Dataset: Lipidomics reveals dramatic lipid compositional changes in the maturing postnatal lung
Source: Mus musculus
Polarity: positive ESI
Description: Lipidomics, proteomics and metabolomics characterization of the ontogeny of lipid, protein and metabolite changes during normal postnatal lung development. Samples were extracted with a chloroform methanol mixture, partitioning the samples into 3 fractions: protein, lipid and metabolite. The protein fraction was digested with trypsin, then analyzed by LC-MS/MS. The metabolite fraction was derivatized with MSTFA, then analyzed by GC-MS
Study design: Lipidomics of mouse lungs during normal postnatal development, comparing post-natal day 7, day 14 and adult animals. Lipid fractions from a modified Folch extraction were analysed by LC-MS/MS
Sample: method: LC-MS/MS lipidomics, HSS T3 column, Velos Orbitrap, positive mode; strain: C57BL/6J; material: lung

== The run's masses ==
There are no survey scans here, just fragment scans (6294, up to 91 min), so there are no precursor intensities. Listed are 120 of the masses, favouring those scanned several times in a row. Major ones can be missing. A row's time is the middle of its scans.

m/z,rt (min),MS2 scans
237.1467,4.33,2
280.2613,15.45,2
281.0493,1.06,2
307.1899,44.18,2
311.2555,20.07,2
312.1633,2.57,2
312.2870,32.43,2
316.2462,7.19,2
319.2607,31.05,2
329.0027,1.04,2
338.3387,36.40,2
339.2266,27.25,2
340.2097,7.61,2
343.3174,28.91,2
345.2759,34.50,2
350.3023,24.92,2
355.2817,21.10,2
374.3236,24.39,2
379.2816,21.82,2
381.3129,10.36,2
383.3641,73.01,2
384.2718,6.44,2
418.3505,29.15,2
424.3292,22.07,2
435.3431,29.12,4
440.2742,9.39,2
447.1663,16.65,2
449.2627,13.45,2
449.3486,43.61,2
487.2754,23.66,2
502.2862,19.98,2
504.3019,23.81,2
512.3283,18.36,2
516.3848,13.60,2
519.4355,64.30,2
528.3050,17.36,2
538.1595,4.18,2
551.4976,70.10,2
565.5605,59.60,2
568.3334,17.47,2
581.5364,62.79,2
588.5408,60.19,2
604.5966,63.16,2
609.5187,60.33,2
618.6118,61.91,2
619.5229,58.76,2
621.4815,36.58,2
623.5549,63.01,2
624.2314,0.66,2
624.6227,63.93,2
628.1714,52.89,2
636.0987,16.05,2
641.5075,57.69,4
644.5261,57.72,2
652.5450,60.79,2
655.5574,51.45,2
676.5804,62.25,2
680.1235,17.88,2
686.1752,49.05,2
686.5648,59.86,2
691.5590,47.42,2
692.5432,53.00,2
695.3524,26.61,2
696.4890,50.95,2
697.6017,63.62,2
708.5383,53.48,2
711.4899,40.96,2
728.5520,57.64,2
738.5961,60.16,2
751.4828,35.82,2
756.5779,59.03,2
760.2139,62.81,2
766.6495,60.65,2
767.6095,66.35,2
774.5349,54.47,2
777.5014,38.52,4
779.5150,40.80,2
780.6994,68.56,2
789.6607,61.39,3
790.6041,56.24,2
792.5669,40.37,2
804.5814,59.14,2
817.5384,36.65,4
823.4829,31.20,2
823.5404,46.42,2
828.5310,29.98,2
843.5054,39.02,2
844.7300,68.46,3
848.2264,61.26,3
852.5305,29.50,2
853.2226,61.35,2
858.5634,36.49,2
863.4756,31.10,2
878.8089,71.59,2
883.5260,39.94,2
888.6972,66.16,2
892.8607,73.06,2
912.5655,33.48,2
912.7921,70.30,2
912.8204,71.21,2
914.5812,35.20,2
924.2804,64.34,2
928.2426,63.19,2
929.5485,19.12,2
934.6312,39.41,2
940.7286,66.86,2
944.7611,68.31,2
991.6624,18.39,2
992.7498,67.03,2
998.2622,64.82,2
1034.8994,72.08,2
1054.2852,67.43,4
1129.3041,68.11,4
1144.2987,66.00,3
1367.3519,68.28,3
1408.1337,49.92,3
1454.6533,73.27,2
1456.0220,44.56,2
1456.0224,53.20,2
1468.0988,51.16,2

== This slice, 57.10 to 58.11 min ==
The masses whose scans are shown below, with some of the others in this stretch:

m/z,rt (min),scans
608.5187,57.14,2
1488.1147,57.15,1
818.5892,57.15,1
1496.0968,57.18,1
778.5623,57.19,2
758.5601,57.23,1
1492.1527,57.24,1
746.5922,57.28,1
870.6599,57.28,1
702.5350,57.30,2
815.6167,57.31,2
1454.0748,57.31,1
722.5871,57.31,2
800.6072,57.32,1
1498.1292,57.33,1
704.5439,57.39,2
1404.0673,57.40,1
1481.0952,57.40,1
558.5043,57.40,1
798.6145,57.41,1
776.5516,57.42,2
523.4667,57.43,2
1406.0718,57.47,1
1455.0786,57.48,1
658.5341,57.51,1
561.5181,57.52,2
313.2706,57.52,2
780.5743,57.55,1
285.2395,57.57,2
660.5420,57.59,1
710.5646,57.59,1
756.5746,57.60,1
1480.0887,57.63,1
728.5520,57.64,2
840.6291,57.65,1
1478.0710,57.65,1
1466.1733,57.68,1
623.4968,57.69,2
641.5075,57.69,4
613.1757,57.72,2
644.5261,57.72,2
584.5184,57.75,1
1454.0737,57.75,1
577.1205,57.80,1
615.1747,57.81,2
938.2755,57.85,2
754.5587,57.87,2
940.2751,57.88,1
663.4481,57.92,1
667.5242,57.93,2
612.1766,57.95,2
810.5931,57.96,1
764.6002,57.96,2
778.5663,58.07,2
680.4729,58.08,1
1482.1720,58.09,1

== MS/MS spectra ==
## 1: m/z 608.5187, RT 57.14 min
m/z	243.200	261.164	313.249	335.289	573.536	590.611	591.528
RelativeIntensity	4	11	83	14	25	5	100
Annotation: Ion formula probably C37H70NO5+. Some main peaks are unassigned, so the spectrum may be mixed.

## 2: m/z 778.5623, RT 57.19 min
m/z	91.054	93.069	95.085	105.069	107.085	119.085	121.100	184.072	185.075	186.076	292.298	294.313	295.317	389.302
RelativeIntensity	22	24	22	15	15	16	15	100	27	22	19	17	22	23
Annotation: Low-mass fragments fit 121.100 C9H13+, 119.085 C9H11+, 107.085 C8H11+, 105.069 C8H9+, 95.085 C7H11+, 93.069 C7H9+, 91.054 C7H7+. No formula scored well. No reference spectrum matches.

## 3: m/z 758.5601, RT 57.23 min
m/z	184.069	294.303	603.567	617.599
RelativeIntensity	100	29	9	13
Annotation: Ion formula probably C42H81NO8P+. Some main peaks are unassigned, so the spectrum may be mixed.

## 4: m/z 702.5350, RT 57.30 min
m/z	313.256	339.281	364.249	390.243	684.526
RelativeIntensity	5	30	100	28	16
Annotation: Ion formula C39H77NO7P+; adduct and structure open. (p = 0.97). Class: Glycerophospholipids.
Assigned peaks:
  684.526 C39H75NO6P+

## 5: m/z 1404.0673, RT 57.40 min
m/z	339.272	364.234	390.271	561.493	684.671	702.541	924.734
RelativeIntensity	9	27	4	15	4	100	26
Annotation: Ion formula probably C78H153N2O14P2+. This ion alone may not settle the call. Some main peaks are unassigned, so the spectrum may be mixed.

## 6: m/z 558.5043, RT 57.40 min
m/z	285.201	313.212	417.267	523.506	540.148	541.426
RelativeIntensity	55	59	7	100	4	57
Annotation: Ion formula probably C33H68NO5+. A better scan would help confirm this. Some main peaks are unassigned, so the spectrum may be mixed.

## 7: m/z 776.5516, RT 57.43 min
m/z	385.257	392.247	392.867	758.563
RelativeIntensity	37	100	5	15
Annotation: Ion formula C45H79NO7P+; adduct and structure open. A better scan would help confirm this. (p = 0.98)

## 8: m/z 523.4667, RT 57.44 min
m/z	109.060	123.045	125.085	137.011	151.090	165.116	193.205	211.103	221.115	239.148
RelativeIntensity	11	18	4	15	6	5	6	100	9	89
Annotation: Ion formula C33H63O4+; adduct and structure open. A better scan would help confirm this.

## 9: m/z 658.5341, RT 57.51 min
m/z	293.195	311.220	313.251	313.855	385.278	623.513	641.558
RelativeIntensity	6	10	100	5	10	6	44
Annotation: Ion formula probably C41H72NO5+.
Assigned peaks:
  311.220 C18H31O4+
  313.251 C22H33O+

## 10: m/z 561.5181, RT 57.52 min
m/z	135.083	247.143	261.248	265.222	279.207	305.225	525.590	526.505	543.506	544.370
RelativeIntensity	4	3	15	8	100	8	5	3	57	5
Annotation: Ion formula probably C37H69O3+. A better scan would help confirm this. Some main peaks are unassigned, so the spectrum may be mixed.

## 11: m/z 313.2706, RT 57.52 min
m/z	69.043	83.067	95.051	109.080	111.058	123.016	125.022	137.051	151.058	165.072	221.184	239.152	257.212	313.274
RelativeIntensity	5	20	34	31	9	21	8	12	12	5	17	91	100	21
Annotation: Ion formula C19H37O3+; adduct and structure open. A better scan would help confirm this. Some main peaks are unassigned, so the spectrum may be mixed.

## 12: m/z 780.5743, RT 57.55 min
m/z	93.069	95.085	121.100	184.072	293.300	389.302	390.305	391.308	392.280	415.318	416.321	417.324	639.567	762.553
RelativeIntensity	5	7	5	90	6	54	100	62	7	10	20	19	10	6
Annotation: Low-mass fragments fit 121.100 C9H13+, 95.085 C7H11+. No formula scored well. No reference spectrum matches.

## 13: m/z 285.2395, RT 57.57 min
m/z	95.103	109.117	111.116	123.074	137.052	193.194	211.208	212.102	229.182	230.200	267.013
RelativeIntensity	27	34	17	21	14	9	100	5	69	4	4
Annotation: Ion formula C17H33O3+; adduct and structure open. A better scan would help confirm this. Some main peaks are unassigned, so the spectrum may be mixed.

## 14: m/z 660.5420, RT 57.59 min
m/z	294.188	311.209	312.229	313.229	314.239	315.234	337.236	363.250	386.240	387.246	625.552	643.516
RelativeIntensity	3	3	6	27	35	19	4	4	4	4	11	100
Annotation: Ion formula probably C41H72NO5+. The selected precursor is its M+2 isotope peak.

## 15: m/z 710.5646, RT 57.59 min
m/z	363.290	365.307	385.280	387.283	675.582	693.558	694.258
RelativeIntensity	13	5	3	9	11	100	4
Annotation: Ion formula probably C45H76NO5+. Some main peaks are unassigned, so the spectrum may be mixed.

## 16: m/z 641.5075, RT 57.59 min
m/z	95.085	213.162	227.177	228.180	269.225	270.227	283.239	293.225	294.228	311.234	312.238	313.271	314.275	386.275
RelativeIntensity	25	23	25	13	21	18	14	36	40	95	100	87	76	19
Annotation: Ion formula probably C41H69O5+. (p = 0.85).
Assigned peaks:
  95.085 C7H11+
  213.162 C16H21+
  227.177 C17H23+
  269.225 C20H29+
  293.225 C22H29+
  311.234 C22H31O+
  313.271 C19H37O3+

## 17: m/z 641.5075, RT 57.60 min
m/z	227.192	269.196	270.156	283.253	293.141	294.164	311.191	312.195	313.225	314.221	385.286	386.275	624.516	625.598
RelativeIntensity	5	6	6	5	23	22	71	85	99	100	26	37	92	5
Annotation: Ion formula probably C41H69O5+. A better scan would help confirm this.

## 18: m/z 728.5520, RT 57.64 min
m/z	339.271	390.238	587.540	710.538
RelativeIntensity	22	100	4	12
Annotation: Likely formula C41H78NO7P ([M+H]+, ion C41H79NO7P+). A better scan would help confirm this. (p = 0.93).
Assigned peaks:
  390.238 C19H37NO5P+

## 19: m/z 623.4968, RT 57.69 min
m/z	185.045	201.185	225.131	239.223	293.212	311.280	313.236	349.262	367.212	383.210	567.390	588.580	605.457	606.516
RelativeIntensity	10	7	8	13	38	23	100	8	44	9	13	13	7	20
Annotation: Ion formula C41H67O4+; adduct and structure open. A better scan would help confirm this.

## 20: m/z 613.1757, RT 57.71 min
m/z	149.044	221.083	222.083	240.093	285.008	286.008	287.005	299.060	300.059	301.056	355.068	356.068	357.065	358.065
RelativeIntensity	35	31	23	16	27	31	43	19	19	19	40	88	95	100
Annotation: Low-mass fragments fit 149.044 C5H9O5+. No formula scored well. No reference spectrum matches.

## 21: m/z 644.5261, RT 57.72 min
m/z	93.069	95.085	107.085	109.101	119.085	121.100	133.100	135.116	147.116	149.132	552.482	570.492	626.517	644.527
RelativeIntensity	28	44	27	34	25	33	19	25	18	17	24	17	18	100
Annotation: Mass differences fit H2O to 626.517. Low-mass fragments fit 149.132 C11H17+, 147.116 C11H15+, 135.116 C10H15+, 133.100 C10H13+, 121.100 C9H13+, 119.085 C9H11+, 109.101 C8H13+, 107.085 C8H11+, 95.085 C7H11+, 93.069 C7H9+. No formula scored well. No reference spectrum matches.

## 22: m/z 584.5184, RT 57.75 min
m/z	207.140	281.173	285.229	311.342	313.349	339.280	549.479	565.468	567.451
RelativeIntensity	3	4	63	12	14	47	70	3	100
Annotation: Ion formula probably C35H70NO5+.

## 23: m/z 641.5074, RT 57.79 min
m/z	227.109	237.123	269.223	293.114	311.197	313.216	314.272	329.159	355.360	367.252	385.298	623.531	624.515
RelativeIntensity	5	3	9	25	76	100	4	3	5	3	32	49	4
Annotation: Ion formula C41H69O5+; adduct and structure open. A better scan would help confirm this.

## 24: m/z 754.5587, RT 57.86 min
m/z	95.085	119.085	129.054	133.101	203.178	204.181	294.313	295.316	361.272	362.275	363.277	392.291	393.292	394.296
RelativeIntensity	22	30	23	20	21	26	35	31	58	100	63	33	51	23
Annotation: Low-mass fragments fit 133.101 C10H13+, 129.054 C6H9O3+, 119.085 C9H11+, 95.085 C7H11+. No formula scored well. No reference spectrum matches.

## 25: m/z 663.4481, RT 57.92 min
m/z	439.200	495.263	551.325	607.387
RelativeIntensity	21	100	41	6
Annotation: Level 2: Tris(2,4-di-tert-butylphenyl)phosphate | C42H63O4P | [M+H]+ | CC(C)(C)c1ccc(OP(=O)(Oc2ccc(C(C)(C)C)cc2C(C)(C)C)Oc2ccc(C(C)(C)C)cc2C(C)(C)C)c(C(C)(C)C)c1 Stereochemistry is not determined. Class: Organic acids and derivatives / Organic phosphoric acids and derivatives.
Assigned peaks:
  439.200 C26H32O4P+
  495.263 C30H40O4P+
  551.325 C34H48O4P+
  607.387 C38H56O4P+

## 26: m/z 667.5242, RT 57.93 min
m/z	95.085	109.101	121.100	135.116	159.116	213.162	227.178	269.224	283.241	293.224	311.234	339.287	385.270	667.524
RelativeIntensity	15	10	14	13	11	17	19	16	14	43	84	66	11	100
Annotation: Likely formula C43H70O5 ([M+H]+, ion C43H71O5+). (p = 0.80).
Assigned peaks:
  95.085 C7H11+
  109.101 C8H13+
  121.100 C9H13+
  135.116 C10H15+
  159.116 C12H15+
  213.162 C16H21+
  227.178 C17H23+
  269.224 C20H29+
  283.241 C21H31+
  293.224 C22H29+
  311.234 C22H31O+
  339.287 C21H39O3+
  385.270 C25H37O3+
  667.524 C43H71O5+ (precursor)

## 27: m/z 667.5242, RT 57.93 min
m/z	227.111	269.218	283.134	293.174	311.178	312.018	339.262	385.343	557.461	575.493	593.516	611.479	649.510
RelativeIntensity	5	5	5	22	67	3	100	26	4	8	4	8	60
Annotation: Ion formula probably C43H71O5+. A better scan would help confirm this.

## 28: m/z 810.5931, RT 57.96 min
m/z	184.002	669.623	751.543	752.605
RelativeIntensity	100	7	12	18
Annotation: Probably PC 38:4, C46H84NO8P, as [M+H]+. (p = 0.71).
Assigned peaks:
  751.543 C43H78NO7P+•
  752.605 C45H85O6P+•

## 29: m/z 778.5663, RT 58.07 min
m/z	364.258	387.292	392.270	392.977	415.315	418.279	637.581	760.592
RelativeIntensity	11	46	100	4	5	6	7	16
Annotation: Ion formula probably C45H81NO7P+. (p = 0.70).
Assigned peaks:
  364.258 C18H39NO4P+

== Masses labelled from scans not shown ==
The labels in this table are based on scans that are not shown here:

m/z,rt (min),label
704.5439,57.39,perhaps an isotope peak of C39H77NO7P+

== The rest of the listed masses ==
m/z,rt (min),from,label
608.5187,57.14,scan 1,tentatively C37H70NO5+ (the spectrum may be mixed)
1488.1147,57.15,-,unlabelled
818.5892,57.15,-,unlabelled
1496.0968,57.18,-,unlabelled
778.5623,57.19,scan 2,unlabelled
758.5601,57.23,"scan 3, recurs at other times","tentatively C42H81NO8P+ (the spectrum may be mixed) (perhaps background, or a peak's tail)"
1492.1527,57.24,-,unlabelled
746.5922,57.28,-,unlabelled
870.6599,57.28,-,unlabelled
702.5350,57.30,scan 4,C39H77NO7P+
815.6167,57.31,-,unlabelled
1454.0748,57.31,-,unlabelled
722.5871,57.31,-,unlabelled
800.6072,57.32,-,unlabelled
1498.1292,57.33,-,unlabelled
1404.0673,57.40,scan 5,tentatively C78H153N2O14P2+ (the spectrum may be mixed)
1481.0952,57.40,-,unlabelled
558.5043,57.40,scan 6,tentatively C33H68NO5+ (the spectrum may be mixed)
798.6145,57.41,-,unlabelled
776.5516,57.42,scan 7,probably C45H79NO7P+
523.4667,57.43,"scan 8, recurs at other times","probably C33H63O4+ (perhaps background, or a peak's tail)"
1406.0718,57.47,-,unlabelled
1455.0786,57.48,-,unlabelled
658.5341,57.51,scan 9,tentatively C41H72NO5+
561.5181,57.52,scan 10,tentatively C37H69O3+ (the spectrum may be mixed)
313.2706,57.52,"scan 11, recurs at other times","probably C19H37O3+ (the spectrum may be mixed) (perhaps background, or a peak's tail)"
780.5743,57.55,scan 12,unlabelled
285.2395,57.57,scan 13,probably C17H33O3+ (the spectrum may be mixed)
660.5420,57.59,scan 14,perhaps an isotope peak of C41H72NO5+
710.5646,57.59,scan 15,tentatively C45H76NO5+ (the spectrum may be mixed)
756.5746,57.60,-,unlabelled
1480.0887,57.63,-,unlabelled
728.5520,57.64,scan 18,probably C41H78NO7P [M+H]+
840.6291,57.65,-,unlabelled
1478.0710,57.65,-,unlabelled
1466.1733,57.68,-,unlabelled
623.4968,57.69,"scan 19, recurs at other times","probably C41H67O4+ (perhaps background, or a peak's tail)"
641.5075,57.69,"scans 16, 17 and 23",tentatively C41H69O5+
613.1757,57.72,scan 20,unlabelled
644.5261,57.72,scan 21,unlabelled
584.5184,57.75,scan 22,tentatively C35H70NO5+
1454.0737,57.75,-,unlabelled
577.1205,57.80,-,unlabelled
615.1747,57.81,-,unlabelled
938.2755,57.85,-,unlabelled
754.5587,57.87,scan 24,unlabelled
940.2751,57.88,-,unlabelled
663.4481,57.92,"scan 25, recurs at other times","putatively Tris(2,4-di-tert-butylphenyl)phosphate, C42H63O4P [M+H]+, usually a lab contaminant (perhaps background, or a peak's tail)"
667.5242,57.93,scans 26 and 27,probably C43H70O5 [M+H]+
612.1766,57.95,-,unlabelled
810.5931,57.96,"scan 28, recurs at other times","likely PC 38:4, C46H84NO8P [M+H]+ (perhaps background, or a peak's tail)"
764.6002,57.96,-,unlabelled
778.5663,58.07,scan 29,tentatively C45H81NO7P+
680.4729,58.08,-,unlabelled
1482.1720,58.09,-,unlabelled